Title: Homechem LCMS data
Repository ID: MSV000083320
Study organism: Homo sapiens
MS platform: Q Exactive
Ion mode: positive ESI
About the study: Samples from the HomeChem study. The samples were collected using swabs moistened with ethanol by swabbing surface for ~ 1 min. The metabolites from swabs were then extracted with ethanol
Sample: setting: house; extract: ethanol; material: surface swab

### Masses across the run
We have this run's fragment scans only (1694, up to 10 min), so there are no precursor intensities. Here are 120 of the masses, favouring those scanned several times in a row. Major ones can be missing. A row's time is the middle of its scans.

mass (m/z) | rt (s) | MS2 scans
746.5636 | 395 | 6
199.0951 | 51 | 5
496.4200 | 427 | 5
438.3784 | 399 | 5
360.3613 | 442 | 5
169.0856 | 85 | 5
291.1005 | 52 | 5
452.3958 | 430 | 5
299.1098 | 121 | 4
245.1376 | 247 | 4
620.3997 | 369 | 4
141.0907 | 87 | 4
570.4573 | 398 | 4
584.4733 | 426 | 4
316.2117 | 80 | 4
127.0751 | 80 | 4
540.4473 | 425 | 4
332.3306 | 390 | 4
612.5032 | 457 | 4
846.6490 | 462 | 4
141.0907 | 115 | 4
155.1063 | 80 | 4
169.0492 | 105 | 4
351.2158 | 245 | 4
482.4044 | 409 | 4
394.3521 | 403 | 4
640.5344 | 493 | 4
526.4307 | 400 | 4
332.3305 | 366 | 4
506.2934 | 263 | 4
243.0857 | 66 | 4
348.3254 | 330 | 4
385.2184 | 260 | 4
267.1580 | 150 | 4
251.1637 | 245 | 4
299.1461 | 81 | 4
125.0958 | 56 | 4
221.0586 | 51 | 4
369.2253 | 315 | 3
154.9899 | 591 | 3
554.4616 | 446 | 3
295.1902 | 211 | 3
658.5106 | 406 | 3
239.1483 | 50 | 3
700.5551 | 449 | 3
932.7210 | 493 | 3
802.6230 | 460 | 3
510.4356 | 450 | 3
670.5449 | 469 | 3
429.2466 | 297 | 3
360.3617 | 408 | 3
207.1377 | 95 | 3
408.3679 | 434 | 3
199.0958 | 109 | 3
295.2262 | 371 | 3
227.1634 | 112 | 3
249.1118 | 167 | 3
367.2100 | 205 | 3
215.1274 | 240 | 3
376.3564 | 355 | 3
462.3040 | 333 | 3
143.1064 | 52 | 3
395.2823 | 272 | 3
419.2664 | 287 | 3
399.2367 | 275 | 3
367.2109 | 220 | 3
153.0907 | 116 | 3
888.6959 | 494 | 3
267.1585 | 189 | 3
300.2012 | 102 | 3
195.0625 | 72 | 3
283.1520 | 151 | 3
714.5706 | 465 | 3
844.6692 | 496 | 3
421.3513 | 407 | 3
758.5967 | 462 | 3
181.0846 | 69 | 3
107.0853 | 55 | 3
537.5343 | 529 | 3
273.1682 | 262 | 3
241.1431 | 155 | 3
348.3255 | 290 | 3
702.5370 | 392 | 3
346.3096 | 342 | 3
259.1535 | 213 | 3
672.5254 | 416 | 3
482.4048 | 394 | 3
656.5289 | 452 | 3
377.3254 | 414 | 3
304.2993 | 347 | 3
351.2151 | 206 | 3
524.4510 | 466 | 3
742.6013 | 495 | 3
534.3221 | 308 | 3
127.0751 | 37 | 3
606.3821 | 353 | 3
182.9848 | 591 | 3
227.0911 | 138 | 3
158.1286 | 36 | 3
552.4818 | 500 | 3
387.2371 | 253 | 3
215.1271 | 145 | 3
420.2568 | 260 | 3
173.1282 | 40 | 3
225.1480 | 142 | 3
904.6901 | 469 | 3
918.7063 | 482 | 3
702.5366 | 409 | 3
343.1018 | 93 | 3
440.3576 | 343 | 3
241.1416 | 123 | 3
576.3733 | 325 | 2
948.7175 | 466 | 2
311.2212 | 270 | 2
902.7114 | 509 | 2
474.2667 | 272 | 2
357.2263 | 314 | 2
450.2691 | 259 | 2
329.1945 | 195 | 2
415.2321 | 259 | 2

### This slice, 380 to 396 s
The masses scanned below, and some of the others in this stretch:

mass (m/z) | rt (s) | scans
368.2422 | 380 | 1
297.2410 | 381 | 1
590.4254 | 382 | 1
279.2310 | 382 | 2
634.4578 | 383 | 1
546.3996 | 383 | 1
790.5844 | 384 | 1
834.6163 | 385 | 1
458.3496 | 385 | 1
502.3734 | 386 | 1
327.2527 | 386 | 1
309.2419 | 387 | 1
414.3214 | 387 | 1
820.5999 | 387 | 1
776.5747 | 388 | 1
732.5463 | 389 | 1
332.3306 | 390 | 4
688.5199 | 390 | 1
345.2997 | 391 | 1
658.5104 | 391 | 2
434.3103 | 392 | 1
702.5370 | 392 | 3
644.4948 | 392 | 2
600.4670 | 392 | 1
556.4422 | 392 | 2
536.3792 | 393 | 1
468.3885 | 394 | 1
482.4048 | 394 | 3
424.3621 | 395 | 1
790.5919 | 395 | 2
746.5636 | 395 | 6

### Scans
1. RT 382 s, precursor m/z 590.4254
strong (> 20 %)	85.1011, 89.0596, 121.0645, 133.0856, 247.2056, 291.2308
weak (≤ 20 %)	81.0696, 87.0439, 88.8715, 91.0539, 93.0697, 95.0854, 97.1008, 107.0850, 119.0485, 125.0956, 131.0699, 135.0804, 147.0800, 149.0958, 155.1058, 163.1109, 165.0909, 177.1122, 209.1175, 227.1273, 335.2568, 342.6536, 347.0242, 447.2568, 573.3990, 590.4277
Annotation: Neutral losses: NH3 to 573.3990. [M+NH4]+ of C31H56O9; a weak lead is CCCCCCCCCc1ccc(OCCOCCOCCOCCOCCOCCOCCOCCO)cc1 or something close to it. (p = 0.52). Class: Phenol ethers.
Structure candidates for C31H56O9 [M+NH4]+, most likely first:
- CCCCCCCCCc1ccc(OCCOCCOCCOCCOCCOCCOCCOCCO)cc1 (0.30)
- CCCCCCC(C)(C)c1ccc(OCCOCCOCCOCCOCCOCCOCCOCCO)cc1 (0.20)
- other (0.50)

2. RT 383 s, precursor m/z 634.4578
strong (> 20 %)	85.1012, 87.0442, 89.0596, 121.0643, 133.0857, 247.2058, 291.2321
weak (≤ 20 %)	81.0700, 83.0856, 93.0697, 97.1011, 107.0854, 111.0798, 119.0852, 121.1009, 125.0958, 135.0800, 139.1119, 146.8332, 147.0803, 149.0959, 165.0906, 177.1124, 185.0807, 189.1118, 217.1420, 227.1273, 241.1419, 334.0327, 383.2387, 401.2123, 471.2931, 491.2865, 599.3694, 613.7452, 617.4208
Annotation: Fragments with one fitting formula: 133.0857 C6H13O3+, 121.0643 C8H9O+, 89.0596 C4H9O2+, 87.0442 C4H7O2+, 85.1012 C6H13+. Commonly read as 133.0857 (polyethylene glycol unit), 89.0596 (polyethylene glycol unit), though other structures fit. No confident formula. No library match.

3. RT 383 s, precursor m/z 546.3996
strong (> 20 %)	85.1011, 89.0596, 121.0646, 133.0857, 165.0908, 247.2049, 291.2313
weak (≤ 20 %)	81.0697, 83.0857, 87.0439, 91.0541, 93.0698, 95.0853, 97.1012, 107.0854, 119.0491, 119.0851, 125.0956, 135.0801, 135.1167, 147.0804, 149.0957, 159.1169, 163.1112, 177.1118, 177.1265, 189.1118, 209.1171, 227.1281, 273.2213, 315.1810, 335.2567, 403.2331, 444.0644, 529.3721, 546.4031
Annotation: Neutral losses: NH3 to 529.3721. [M+NH4]+ of C29H52O8; a weak lead is CCCCCCCCCc1ccc(OCCOCCOCCOCCOCCOCCOCCO)cc1 or something close to it. (p = 0.52). Class: Benzene and substituted derivatives.
Structure candidates for C29H52O8 [M+NH4]+, most likely first:
- CCCCCCCCCc1ccc(OCCOCCOCCOCCOCCOCCOCCO)cc1 (0.22)
- CCCCCCC(C)(C)c1ccc(OCCOCCOCCOCCOCCOCCOCCO)cc1 (0.18)
- other (0.60)

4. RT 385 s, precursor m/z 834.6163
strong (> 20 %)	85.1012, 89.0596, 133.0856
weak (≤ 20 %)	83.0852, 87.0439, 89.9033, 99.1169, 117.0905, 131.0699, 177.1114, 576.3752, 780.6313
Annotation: [M+NH4]+ of C41H84O15; a weak lead is CCCCCCCCCCCCCOCCOCCOCCOCCOCCOCCOCCOCCOCCOCCOCCOCCOCCOCCO or something close to it. (p = 0.51). Class: Organooxygen compounds.
Structure candidates for C41H84O15 [M+NH4]+, most likely first:
- CCCCCCCCCCCCCOCCOCCOCCOCCOCCOCCOCCOCCOCCOCCOCCOCCOCCOCCO (0.37)
- CC(C)CCCCCCCCCCOCCOCCOCCOCCOCCOCCOCCOCCOCCOCCOCCOCCOCCOCCO (0.05)
- other (0.58)

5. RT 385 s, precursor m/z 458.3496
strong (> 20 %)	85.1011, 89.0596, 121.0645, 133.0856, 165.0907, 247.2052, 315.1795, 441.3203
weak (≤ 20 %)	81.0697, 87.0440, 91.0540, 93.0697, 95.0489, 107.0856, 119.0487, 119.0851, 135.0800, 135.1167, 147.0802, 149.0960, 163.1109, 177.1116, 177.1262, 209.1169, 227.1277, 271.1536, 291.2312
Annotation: Fragments with one fitting formula: 133.0856 C6H13O3+, 121.0645 C8H9O+, 93.0697 C7H9+, 89.0596 C4H9O2+, 85.1011 C6H13+. Commonly read as 133.0856 (polyethylene glycol unit), 89.0596 (polyethylene glycol unit), though other structures fit. No confident formula. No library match.

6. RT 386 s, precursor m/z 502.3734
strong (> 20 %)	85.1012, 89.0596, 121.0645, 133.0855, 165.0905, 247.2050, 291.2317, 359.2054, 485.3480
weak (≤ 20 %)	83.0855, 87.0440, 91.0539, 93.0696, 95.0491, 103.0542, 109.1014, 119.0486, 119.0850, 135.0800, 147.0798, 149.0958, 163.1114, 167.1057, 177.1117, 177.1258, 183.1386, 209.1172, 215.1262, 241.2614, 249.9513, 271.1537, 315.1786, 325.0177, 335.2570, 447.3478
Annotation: Neutral losses: NH3 to 485.3480. Likely formula C27H48O7 ([M+NH4]+, ion C27H52NO7+). (p = 1.00). Class: Benzene and substituted derivatives.
Structure candidates for C27H48O7 [M+NH4]+, most likely first:
- CCCCCCC(C)(C)c1ccc(OCCOCCOCCOCCOCCOCCO)cc1 (0.21)
- CCCCCCCCCc1ccc(OCCOCCOCCOCCOCCOCCO)cc1 (0.14)
- other (0.65)

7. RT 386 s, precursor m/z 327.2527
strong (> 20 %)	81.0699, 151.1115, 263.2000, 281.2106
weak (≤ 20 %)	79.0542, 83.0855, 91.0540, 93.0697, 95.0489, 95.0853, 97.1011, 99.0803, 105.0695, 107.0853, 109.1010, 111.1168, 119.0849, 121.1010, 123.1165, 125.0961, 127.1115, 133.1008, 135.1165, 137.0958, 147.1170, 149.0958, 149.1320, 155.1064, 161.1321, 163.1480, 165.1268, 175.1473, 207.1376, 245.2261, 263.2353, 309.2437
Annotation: Likely formula C19H34O4 ([M+H]+, ion C19H35O4+). (p = 0.99) Class: Fatty Acyls.

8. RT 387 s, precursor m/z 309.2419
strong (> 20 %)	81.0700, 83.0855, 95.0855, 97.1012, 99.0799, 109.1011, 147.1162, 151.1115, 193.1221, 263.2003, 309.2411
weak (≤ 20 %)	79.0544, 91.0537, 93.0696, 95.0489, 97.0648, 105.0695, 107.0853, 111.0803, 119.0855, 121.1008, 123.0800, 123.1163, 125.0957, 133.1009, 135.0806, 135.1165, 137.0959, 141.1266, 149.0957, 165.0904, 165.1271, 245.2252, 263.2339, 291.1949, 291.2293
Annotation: Appears at about the same time as scan 7, and the two masses fit one molecule, C19H34O4, as [M+H]+ there and [M+H-H2O]+ here. That would make the ion C19H33O3+.

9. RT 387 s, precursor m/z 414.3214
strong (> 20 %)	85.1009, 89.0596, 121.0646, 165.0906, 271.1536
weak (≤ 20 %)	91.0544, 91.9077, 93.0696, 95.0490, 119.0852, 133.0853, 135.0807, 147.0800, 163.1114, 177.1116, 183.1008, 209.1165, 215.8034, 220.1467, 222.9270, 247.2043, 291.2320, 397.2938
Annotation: Neutral losses: NH3 to 397.2938. Likely formula C23H40O5 ([M+NH4]+, ion C23H44NO5+). (p = 1.00)

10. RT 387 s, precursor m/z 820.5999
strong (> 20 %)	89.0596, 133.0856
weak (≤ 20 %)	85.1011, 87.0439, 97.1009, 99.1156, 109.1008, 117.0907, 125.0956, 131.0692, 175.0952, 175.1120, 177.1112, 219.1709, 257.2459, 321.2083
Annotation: [M+NH4]+ of C40H82O15; a weak lead is CCCCCCCCCCCCOCCOCCOCCOCCOCCOCCOCCOCCOCCOCCOCCOCCOCCOCCO or something close to it. (p = 0.56) Class: Organooxygen compounds.

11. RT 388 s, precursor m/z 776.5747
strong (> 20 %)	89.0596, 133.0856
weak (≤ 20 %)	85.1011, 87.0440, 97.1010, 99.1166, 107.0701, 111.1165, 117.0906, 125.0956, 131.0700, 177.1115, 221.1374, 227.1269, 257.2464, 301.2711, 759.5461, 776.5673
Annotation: Likely formula C38H78O14 ([M+NH4]+, ion C38H82NO14+). (p = 0.91) Class: Organooxygen compounds.

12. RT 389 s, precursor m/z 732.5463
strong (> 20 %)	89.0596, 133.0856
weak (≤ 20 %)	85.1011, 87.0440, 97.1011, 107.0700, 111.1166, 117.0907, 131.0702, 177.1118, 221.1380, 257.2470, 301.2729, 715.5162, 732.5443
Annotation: [M+NH4]+ of C36H74O13; a weak lead is CCCCCCCCCCCCOCCOCCOCCOCCOCCOCCOCCOCCOCCOCCOCCOCCO or something close to it. (p = 0.55) Class: Organooxygen compounds.

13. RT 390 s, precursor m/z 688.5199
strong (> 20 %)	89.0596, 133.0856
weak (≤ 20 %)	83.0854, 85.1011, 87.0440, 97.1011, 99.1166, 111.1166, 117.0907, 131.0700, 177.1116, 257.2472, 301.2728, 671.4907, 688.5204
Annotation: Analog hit: Polidocanol | CCCCCCCCCCCCOCCOCCOCCOCCOCCOCCOCCOCCOCCO | [M+NH4]+ | delta +88.0524 | +C4H8O2. Ion C34H74NO12+, neutral C34H70O12. Treat the relationship as a lead only.

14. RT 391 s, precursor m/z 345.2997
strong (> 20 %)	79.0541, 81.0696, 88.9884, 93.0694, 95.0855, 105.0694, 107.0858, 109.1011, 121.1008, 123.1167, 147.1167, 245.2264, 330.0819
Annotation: Best ion formula, uncertain: C20H41O4+. (p = 0.66).
Structure candidates for C20H40O4 [M+H]+, most likely first:
- 5,12-dihydroxyicosanoic acid, CCCCCCCCC(O)CCCCCCC(O)CCCC(=O)O (0.05)
- ethyl 10,18-dihydroxyoctadecanoate, CCOC(=O)CCCCCCCCC(O)CCCCCCCCO (0.04)
- ethyl 9,18-dihydroxyoctadecanoate, CCOC(=O)CCCCCCCC(O)CCCCCCCCCO (0.04)
- other (0.87)

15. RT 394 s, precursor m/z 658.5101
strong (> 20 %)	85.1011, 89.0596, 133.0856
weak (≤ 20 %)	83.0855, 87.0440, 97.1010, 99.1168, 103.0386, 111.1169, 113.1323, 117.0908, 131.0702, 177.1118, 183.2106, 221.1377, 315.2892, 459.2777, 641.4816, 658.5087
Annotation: [M+NH4]+ of C33H68O11; a weak lead is C13-Alcohol-10-ethoxylate, CCCCCCCCCCCCCOCCOCCOCCOCCOCCOCCOCCOCCOCCOCCO or something close to it. (p = 0.52). Class: Organooxygen compounds.
Structure candidates for C33H68O11 [M+NH4]+, most likely first:
- C13-Alcohol-10-ethoxylate, CCCCCCCCCCCCCOCCOCCOCCOCCOCCOCCOCCOCCOCCOCCO (0.41)
- CC(C)CCCCCCCCCCOCCOCCOCCOCCOCCOCCOCCOCCOCCOCCO (0.05)
- other (0.54)

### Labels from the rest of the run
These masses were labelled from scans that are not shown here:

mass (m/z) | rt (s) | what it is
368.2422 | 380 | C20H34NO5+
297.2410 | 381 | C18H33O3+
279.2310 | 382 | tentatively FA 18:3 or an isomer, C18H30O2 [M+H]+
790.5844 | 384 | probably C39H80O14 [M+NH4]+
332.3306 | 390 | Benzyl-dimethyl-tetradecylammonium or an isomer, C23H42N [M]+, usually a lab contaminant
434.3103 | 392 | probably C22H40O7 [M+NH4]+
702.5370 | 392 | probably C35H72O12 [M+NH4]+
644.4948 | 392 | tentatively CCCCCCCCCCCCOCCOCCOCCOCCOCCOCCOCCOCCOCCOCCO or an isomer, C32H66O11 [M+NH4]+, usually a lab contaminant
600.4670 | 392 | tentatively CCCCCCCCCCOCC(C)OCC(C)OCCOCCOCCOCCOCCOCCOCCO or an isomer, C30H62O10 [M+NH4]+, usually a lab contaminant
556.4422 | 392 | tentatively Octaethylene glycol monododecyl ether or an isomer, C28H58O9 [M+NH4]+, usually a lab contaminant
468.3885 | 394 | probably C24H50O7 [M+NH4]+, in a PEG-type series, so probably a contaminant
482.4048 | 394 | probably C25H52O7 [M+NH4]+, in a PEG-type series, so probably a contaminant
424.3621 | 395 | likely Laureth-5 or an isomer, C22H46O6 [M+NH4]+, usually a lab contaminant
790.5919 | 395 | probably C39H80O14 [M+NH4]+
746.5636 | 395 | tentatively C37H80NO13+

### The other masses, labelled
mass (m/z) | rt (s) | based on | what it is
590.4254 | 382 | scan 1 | tentatively CCCCCCCCCc1ccc(OCCOCCOCCOCCOCCOCCOCCOCCO)cc1 or an isomer, C31H56O9 [M+NH4]+, usually a lab contaminant
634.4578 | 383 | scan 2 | unknown
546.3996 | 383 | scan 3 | tentatively CCCCCCCCCc1ccc(OCCOCCOCCOCCOCCOCCOCCO)cc1 or an isomer, C29H52O8 [M+NH4]+, usually a lab contaminant
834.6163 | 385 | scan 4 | tentatively CCCCCCCCCCCCCOCCOCCOCCOCCOCCOCCOCCOCCOCCOCCOCCOCCOCCOCCO or an isomer, C41H84O15 [M+NH4]+, usually a lab contaminant
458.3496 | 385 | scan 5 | unknown
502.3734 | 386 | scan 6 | probably C27H48O7 [M+NH4]+
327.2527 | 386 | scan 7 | probably C19H34O4 [M+H]+
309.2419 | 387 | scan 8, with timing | probably [M+H-H2O]+ of the molecule that gives 327.2527 (C19H34O4)
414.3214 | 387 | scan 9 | probably C23H40O5 [M+NH4]+
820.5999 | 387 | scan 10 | tentatively CCCCCCCCCCCCOCCOCCOCCOCCOCCOCCOCCOCCOCCOCCOCCOCCOCCOCCO or an isomer, C40H82O15 [M+NH4]+, usually a lab contaminant
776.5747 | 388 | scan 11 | probably C38H78O14 [M+NH4]+, in a PEG-type series, so probably a contaminant
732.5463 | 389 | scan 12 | tentatively CCCCCCCCCCCCOCCOCCOCCOCCOCCOCCOCCOCCOCCOCCOCCOCCO or an isomer, C36H74O13 [M+NH4]+, usually a lab contaminant
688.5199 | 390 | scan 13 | probably C34H70O12 [M+NH4]+, in a PEG-type series, so probably a contaminant
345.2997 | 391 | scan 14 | tentatively C20H41O4+
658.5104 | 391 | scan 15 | tentatively C13-Alcohol-10-ethoxylate or an isomer, C33H68O11 [M+NH4]+, usually a lab contaminant
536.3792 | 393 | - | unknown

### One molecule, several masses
- At 386 s, 2 masses probably come from one molecule, C19H34O4: 327.2527 [M+H]+ and 309.2419 [M+H-H2O]+.